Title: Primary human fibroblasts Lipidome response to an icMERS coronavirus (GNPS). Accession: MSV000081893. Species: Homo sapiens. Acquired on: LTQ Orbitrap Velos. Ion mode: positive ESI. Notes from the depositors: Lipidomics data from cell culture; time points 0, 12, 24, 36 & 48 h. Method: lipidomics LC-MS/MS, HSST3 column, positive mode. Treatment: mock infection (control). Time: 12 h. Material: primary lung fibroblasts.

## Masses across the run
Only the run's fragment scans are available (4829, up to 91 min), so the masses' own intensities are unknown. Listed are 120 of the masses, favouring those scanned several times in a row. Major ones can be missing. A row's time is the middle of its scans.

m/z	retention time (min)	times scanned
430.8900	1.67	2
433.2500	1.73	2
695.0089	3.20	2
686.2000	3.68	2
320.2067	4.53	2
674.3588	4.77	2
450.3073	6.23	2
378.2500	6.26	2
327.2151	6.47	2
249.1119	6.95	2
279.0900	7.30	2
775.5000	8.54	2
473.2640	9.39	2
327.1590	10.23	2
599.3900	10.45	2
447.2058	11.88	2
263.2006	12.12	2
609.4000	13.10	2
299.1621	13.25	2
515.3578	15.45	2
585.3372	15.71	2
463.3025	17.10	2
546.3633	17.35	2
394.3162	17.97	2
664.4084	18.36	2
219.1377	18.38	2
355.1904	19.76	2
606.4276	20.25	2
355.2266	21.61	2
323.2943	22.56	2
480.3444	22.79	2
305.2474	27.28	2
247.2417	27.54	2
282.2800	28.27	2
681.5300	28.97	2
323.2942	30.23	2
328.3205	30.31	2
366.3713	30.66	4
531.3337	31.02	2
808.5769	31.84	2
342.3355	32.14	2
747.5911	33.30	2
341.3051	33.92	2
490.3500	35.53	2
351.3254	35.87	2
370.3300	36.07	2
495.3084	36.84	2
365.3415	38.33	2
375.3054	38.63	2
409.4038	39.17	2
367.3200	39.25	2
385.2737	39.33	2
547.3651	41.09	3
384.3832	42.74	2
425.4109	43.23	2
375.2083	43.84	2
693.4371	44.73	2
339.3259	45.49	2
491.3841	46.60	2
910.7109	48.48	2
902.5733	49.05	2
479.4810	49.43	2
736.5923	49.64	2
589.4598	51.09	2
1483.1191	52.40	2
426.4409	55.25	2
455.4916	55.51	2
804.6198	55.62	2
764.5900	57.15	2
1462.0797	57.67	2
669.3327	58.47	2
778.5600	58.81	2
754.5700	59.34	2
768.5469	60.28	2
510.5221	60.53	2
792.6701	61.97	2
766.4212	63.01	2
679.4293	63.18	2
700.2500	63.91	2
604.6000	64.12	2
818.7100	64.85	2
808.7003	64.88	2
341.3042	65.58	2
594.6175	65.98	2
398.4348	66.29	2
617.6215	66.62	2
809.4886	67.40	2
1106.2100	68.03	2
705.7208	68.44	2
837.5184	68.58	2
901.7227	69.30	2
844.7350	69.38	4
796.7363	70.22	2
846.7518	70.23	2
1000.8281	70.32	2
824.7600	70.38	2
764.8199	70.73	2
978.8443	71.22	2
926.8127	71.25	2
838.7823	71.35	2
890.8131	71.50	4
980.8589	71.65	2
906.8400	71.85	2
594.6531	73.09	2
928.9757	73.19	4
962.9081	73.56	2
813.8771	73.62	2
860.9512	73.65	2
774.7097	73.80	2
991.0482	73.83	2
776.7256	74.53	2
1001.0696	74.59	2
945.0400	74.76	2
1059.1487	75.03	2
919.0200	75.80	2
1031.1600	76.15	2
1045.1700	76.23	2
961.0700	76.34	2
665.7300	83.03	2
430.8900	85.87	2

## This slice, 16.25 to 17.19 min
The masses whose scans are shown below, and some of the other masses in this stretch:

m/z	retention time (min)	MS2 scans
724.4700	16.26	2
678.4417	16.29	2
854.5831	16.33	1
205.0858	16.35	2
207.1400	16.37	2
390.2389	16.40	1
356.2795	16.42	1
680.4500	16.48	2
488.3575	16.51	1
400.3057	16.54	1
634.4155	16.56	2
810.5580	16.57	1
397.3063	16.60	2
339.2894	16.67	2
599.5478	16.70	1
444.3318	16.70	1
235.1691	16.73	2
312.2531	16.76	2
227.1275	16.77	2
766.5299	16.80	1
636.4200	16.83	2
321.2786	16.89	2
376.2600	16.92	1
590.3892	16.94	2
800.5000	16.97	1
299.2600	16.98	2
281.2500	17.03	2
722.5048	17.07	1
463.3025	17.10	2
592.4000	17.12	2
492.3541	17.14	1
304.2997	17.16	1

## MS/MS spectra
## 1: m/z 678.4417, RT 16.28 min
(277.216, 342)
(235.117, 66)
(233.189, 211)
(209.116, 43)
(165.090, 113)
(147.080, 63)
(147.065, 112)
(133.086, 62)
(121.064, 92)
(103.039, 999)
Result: Likely formula C34H60O12 ([M+NH4]+, ion C34H64NO12+). Confidence 0.99.
Chance of each structure for C34H60O12 [M+NH4]+:
  CC(C)(C)CC(C)(C)c1ccc(OCCOCCOCCOCCOCCOCCOCCOCCOCCOCC(=O)O)cc1 (in silico): 14%
  CCCCCCCCc1ccc(OCCOCCOCCOCCOCCOCCOCCOCCOCCOCC(=O)O)cc1: 14%
  none of these: 72%
Peak formulas, by exact mass:
  103.039 = C4H7O3+
  121.064 = C8H9O+
  133.086 = C6H13O3+
  147.065 = C6H11O4+
  147.080 = C10H11O+
  165.090 = C10H13O2+
  209.116 = C12H17O3+
  233.189 = C16H25O+
  235.117 = C10H19O6+
  277.216 = C18H29O2+

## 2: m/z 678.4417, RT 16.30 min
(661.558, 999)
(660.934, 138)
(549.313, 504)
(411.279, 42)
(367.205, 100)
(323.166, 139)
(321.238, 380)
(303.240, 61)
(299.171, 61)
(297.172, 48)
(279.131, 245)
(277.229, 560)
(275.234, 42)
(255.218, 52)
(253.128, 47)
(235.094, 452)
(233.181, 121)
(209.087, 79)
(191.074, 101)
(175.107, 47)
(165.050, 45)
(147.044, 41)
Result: Ion formula C34H64NO12+; adduct and structure open. A better scan would help confirm this. Much of the strong signal is not assigned to this ion.

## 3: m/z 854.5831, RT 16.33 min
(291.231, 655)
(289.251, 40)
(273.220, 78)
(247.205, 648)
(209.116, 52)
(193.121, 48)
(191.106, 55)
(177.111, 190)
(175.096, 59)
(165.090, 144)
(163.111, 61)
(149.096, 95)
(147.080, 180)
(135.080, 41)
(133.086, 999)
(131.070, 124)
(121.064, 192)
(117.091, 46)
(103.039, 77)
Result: [M+NH4]+ of C43H80O15; a weak lead is CCCCCCCCCc1ccc(OCCOCCOCCOCCOCCOCCOCCOCCOCCOCCOCCOCCOCCOCCO)cc1 or something close to it. Confidence 0.52.
Chance of each structure for C43H80O15 [M+NH4]+:
  CCCCCCCCCc1ccc(OCCOCCOCCOCCOCCOCCOCCOCCOCCOCCOCCOCCOCCOCCO)cc1: 12%
  CCC(C)CCC(CC)c1ccc(OCCOCCOCCOCCOCCOCCOCCOCCOCCOCCOCCOCCOCCOCCO)cc1: 4%
  CCCCCCC(C)(C)c1ccc(OCCOCCOCCOCCOCCOCCOCCOCCOCCOCCOCCOCCOCCOCCO)cc1: 3%
  none of these: 81%
Peak formulas, by exact mass:
  103.039 = C4H7O3+
  117.091 = C6H13O2+
  121.064 = C8H9O+
  131.070 = C6H11O3+
  133.086 = C6H13O3+
  135.080 = C9H11O+
  147.080 = C10H11O+
  149.096 = C10H13O+
  163.111 = C11H15O+
  165.090 = C10H13O2+
  175.096 = C8H15O4+
  177.111 = C8H17O4+
  191.106 = C12H15O2+
  193.121 = C12H17O2+
  209.116 = C12H17O3+
  247.205 = C17H27O+
  273.220 = C19H29O+
  289.251 = C20H33O+
  291.231 = C19H31O2+

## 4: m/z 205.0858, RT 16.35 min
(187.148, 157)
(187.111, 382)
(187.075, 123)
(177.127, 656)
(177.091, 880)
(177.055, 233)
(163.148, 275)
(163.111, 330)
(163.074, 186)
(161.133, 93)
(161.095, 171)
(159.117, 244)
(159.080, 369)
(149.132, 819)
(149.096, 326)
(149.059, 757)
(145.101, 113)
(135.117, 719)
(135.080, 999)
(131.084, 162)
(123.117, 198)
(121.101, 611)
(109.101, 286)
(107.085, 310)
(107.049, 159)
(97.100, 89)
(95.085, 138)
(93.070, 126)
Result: Ion formula probably C12H13O3+. Confidence 0.62.
Chance of each structure for C12H14O4 [M+H-H2O]+:
  4-(4-ethoxyphenyl)-4-oxobutanoic acid, CCOc1ccc(C(=O)CCC(=O)O)cc1: 17%
  none of these: 83%
Peak formulas, by exact mass:
  93.070 = C7H9+
  107.049 = C7H7O+ (C5H6O2 lost)
  107.085 = C8H11+ (C4H2O3 lost)
  121.101 = C9H13+ (C3O3 lost)
  131.084 = C10H11+ (C2H2O3 lost)
  135.080 = C9H11O+ (C3H2O2 lost)
  149.059 = C9H9O2+ (C3H4O lost)
  149.096 = C10H13O+ (C2O2 lost)
  159.080 = C11H11O+ (CH2O2 lost)
  161.095 = C11H13O+ (CO2 lost)
  163.074 = C10H11O2+ (C2H2O lost)
  177.055 = C10H9O3+ (C2H4 lost)
  177.091 = C11H13O2+ (CO lost)
  187.075 = C12H11O2+ (H2O lost)

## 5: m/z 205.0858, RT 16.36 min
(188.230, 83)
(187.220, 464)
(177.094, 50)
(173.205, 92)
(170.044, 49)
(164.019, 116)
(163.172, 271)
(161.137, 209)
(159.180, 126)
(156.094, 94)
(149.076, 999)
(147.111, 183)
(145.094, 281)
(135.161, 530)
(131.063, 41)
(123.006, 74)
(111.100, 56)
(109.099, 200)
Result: Ion formula C12H13O3+; adduct and structure open. A better scan would help confirm this. Much of the strong signal is not assigned to this ion.

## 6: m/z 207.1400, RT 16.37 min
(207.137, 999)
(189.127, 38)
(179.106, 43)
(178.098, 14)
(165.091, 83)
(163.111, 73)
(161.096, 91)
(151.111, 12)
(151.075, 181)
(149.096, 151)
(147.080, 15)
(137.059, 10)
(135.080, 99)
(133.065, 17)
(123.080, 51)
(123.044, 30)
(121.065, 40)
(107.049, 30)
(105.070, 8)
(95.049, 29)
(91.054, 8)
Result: Likely formula C13H18O2 ([M+H]+, ion C13H19O2+). Confidence 0.75.
Peak formulas, by exact mass:
  91.054 = C7H7+
  95.049 = C6H7O+
  105.070 = C8H9+
  107.049 = C7H7O+
  121.065 = C8H9O+ (C5H10O lost)
  123.044 = C7H7O2+ (C6H12 lost)
  123.080 = C8H11O+ (C5H8O lost)
  133.065 = C9H9O+ (C4H10O lost)
  135.080 = C9H11O+ (C4H8O lost)
  137.059 = C8H9O2+ (C5H10 lost)
  147.080 = C10H11O+ (C3H8O lost)
  149.096 = C10H13O+ (C3H6O lost)
  151.075 = C9H11O2+ (C4H8 lost)
  151.111 = C10H15O+ (C3H4O lost)
  161.096 = C11H13O+ (C2H6O lost)
  163.111 = C11H15O+ (C2H4O lost)
  165.091 = C10H13O2+ (C3H6 lost)
  179.106 = C11H15O2+ (C2H4 lost)
  189.127 = C13H17O+ (H2O lost)
  207.137 = precursor

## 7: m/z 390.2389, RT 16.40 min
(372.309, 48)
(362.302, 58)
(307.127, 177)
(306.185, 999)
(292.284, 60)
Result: Ion formula C21H32N3O4+; adduct and structure open. A better scan would help confirm this.

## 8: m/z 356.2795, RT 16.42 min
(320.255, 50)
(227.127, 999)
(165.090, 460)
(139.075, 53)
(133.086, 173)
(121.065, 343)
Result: [M+NH4]+ of C20H34O4; a weak lead is CC(C)(C)CC(C)(C)c1ccc(OCCOCCOCCO)cc1 or something close to it. Confidence 0.52.
Chance of each structure for C20H34O4 [M+NH4]+:
  CC(C)(C)CC(C)(C)c1ccc(OCCOCCOCCO)cc1: 38%
  CCCCCC(C)(C)c1ccc(OCCOCCOCCO)cc1: 6%
  none of these: 56%
Peak formulas, by exact mass:
  121.065 = C8H9O+
  139.075 = C8H11O2+
  165.090 = C10H13O2+
  227.127 = C12H19O4+

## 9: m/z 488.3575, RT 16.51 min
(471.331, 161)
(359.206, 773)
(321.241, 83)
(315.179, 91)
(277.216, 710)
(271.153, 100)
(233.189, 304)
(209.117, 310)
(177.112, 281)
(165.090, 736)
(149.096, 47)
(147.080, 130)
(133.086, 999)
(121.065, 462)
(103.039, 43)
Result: [M+NH4]+ of C26H46O7; a weak lead is CC(C)(C)CC(C)(C)c1ccc(OCCOCCOCCOCCOCCOCCO)cc1 or something close to it. Confidence 0.53.
Chance of each structure for C26H46O7 [M+NH4]+:
  CC(C)(C)CC(C)(C)c1ccc(OCCOCCOCCOCCOCCOCCO)cc1: 42%
  none of these: 58%
Peak formulas, by exact mass:
  103.039 = C4H7O3+
  121.065 = C8H9O+
  147.080 = C10H11O+
  149.096 = C10H13O+
  165.090 = C10H13O2+
  209.117 = C12H17O3+
  233.189 = C16H25O+
  271.153 = C14H23O5+
  315.179 = C16H27O6+
  359.206 = C18H31O7+
  471.331 = C26H47O7+ (NH3 lost)

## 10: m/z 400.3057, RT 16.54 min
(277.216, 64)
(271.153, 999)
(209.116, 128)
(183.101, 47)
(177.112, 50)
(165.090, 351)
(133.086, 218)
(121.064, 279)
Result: [M+NH4]+ of C22H38O5; a weak lead is Triton X-45(n=4), CC(C)(C)CC(C)(C)c1ccc(OCCOCCOCCOCCO)cc1 or something close to it. Confidence 0.52.
Chance of each structure for C22H38O5 [M+NH4]+:
  Triton X-45(n=4), CC(C)(C)CC(C)(C)c1ccc(OCCOCCOCCOCCO)cc1: 43%
  CCCCCC(C)(C)c1ccc(OCCOCCOCCOCCO)cc1: 4%
  none of these: 53%
Peak formulas, by exact mass:
  121.064 = C8H9O+
  165.090 = C10H13O2+
  183.101 = C10H15O3+
  209.116 = C12H17O3+
  271.153 = C14H23O5+

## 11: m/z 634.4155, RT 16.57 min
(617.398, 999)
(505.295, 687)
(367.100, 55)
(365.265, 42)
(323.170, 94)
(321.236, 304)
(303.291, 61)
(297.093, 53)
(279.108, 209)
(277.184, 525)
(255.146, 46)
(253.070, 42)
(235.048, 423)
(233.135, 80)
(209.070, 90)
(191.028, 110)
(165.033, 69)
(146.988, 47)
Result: Ion formula C32H60NO11+; adduct and structure open. A better scan would help confirm this.

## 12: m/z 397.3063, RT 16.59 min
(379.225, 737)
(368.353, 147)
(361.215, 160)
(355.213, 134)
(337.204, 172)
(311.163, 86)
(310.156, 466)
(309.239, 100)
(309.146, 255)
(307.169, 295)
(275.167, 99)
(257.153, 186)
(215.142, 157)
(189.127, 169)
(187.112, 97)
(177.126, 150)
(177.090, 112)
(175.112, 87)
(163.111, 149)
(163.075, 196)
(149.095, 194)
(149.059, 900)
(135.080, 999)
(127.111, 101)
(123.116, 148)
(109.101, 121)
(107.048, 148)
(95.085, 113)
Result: Low-mass fragments fit 109.101 C8H13+, 95.085 C7H11+. Formula: undetermined. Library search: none.

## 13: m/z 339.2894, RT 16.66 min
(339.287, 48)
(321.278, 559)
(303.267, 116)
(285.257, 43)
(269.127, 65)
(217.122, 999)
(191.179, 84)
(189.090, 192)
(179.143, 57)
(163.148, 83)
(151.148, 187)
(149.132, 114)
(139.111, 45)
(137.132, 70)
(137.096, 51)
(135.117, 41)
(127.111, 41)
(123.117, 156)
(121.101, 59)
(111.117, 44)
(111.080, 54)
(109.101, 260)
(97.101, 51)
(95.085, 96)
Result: Ion formula C21H39O3+; adduct and structure open. Confidence 0.99.
Peak formulas, by exact mass:
  95.085 = C7H11+
  97.101 = C7H13+
  109.101 = C8H13+
  111.080 = C7H11O+
  111.117 = C8H15+
  121.101 = C9H13+
  123.117 = C9H15+
  127.111 = C8H15O+
  135.117 = C10H15+
  137.096 = C9H13O+
  137.132 = C10H17+
  139.111 = C9H15O+
  149.132 = C11H17+
  151.148 = C11H19+
  163.148 = C12H19+
  179.143 = C12H19O+
  191.179 = C14H23+
  285.257 = C21H33+ (3 H2O lost)
  303.267 = C21H35O+ (2 H2O lost)
  321.278 = C21H37O2+ (H2O lost)
  339.287 = precursor

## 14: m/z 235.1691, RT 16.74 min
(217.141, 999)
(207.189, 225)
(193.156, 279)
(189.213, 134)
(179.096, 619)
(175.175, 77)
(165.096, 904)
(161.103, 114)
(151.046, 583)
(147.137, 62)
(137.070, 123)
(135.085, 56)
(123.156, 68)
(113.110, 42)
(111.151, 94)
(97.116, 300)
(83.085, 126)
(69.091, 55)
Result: Ion formula C15H23O2+; adduct and structure open. A better scan would help confirm this. Much of the strong signal is not assigned to this ion.

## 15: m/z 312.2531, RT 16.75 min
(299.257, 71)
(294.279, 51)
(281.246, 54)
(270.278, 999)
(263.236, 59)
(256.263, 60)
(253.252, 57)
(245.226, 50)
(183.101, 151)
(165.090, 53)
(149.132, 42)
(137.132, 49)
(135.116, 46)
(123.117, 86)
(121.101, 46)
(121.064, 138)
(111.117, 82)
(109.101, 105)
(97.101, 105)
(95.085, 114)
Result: Low-mass fragments fit 123.117 C9H15+, 111.117 C8H15+, 109.101 C8H13+, 97.101 C7H13+, 95.085 C7H11+. Formula: undetermined. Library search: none.

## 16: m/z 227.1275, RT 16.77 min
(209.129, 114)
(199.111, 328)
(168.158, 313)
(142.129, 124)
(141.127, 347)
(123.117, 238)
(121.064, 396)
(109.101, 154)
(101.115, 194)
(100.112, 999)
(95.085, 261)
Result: Ion formula probably C12H19O4+. This spectrum alone may not be enough to confirm it.

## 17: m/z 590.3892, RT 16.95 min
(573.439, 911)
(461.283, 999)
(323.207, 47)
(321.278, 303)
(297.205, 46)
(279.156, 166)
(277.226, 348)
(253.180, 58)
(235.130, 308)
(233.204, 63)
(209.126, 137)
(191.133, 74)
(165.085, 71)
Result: Ion formula C30H56NO10+; adduct and structure open. A better scan would help confirm this. Much of the strong signal is not assigned to this ion.

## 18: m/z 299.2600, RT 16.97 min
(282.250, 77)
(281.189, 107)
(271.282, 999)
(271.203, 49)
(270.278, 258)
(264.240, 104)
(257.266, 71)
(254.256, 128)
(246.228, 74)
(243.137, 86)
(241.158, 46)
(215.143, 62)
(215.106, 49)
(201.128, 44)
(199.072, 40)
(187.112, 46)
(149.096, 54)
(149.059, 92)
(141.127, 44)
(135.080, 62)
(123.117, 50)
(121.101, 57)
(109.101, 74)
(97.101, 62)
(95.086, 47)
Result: Ion formula probably C18H35O3+. A better scan would help confirm this.

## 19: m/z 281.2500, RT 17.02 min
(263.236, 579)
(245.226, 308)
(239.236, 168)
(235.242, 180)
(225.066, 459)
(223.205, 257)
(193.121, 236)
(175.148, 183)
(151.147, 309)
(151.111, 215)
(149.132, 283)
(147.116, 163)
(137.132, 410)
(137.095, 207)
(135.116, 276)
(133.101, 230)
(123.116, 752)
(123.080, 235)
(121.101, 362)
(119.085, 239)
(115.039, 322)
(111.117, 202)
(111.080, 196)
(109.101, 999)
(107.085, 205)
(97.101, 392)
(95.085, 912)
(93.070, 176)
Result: Formula: undetermined. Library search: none.

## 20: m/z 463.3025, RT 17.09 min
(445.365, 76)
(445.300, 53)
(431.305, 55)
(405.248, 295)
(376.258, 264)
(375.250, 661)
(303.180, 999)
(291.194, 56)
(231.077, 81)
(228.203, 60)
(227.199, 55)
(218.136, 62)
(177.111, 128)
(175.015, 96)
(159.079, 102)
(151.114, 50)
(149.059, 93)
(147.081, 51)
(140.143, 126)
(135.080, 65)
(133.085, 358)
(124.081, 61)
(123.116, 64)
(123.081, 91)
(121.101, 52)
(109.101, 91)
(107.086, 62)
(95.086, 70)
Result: Likely formula C25H44O6 ([M+Na]+, ion C25H44NaO6+). This ion alone may not settle the call. Confidence 0.82.
Peak formulas, by exact mass:
  95.086 = C7H11+
  107.086 = C8H11+
  109.101 = C8H13+
  121.101 = C9H13+
  123.081 = C8H11O+
  123.116 = C9H15+
  135.080 = C9H11O+
  147.081 = C10H11O+
  149.059 = C9H9O2+
  159.079 = C11H11O+
  227.199 = C14H27O2+
  303.180 = C15H27O6+

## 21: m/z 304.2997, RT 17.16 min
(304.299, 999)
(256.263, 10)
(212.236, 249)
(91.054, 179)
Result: Ion formula C21H38N+; adduct and structure open. Confidence 1.00.
Peak formulas, by exact mass:
  91.054 = C7H7+
  212.236 = C14H30N+ (C7H8 lost)
  304.299 = precursor

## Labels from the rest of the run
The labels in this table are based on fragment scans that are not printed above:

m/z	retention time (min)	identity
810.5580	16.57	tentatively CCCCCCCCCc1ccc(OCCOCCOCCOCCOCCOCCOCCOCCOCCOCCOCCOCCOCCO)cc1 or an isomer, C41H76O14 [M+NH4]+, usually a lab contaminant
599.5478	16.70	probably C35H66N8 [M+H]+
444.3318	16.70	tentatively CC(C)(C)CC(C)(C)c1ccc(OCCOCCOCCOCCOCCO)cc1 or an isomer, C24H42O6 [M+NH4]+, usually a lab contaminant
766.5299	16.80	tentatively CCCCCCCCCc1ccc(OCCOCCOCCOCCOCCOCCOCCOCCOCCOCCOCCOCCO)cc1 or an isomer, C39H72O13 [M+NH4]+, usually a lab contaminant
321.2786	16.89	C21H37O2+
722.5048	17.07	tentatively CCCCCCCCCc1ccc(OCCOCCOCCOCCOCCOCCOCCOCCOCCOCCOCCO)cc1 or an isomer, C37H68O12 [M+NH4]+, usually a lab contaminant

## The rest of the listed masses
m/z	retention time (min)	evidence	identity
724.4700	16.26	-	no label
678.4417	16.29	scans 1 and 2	probably C34H60O12 [M+NH4]+, in a PEG-type series, so probably a contaminant
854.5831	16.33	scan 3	tentatively CCCCCCCCCc1ccc(OCCOCCOCCOCCOCCOCCOCCOCCOCCOCCOCCOCCOCCOCCO)cc1 or an isomer, C43H80O15 [M+NH4]+, usually a lab contaminant
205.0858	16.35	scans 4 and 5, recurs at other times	tentatively C12H13O3+ (perhaps background, or a peak's tail)
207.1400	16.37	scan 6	probably C13H18O2 [M+H]+
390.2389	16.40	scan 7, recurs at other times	probably C21H32N3O4+ (perhaps background, or a peak's tail)
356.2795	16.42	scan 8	tentatively CC(C)(C)CC(C)(C)c1ccc(OCCOCCOCCO)cc1 or an isomer, C20H34O4 [M+NH4]+, usually a lab contaminant
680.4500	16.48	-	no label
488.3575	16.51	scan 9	tentatively CC(C)(C)CC(C)(C)c1ccc(OCCOCCOCCOCCOCCOCCO)cc1 or an isomer, C26H46O7 [M+NH4]+, usually a lab contaminant
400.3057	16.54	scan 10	tentatively Triton X-45(n=4) or an isomer, C22H38O5 [M+NH4]+, usually a lab contaminant
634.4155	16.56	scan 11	probably C32H60NO11+, in a PEG-type series, so probably a contaminant
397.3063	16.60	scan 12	no label
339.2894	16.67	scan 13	C21H39O3+
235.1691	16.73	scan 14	probably C15H23O2+ (the spectrum may be mixed)
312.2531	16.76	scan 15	no label
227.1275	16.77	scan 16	tentatively C12H19O4+
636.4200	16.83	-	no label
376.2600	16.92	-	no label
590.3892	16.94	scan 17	probably C30H56NO10+ (the spectrum may be mixed), in a PEG-type series, so probably a contaminant
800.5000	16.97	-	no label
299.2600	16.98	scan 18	tentatively C18H35O3+
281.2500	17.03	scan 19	no label
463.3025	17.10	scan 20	probably C25H44O6 [M+Na]+
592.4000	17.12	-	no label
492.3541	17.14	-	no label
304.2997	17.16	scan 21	C21H38N+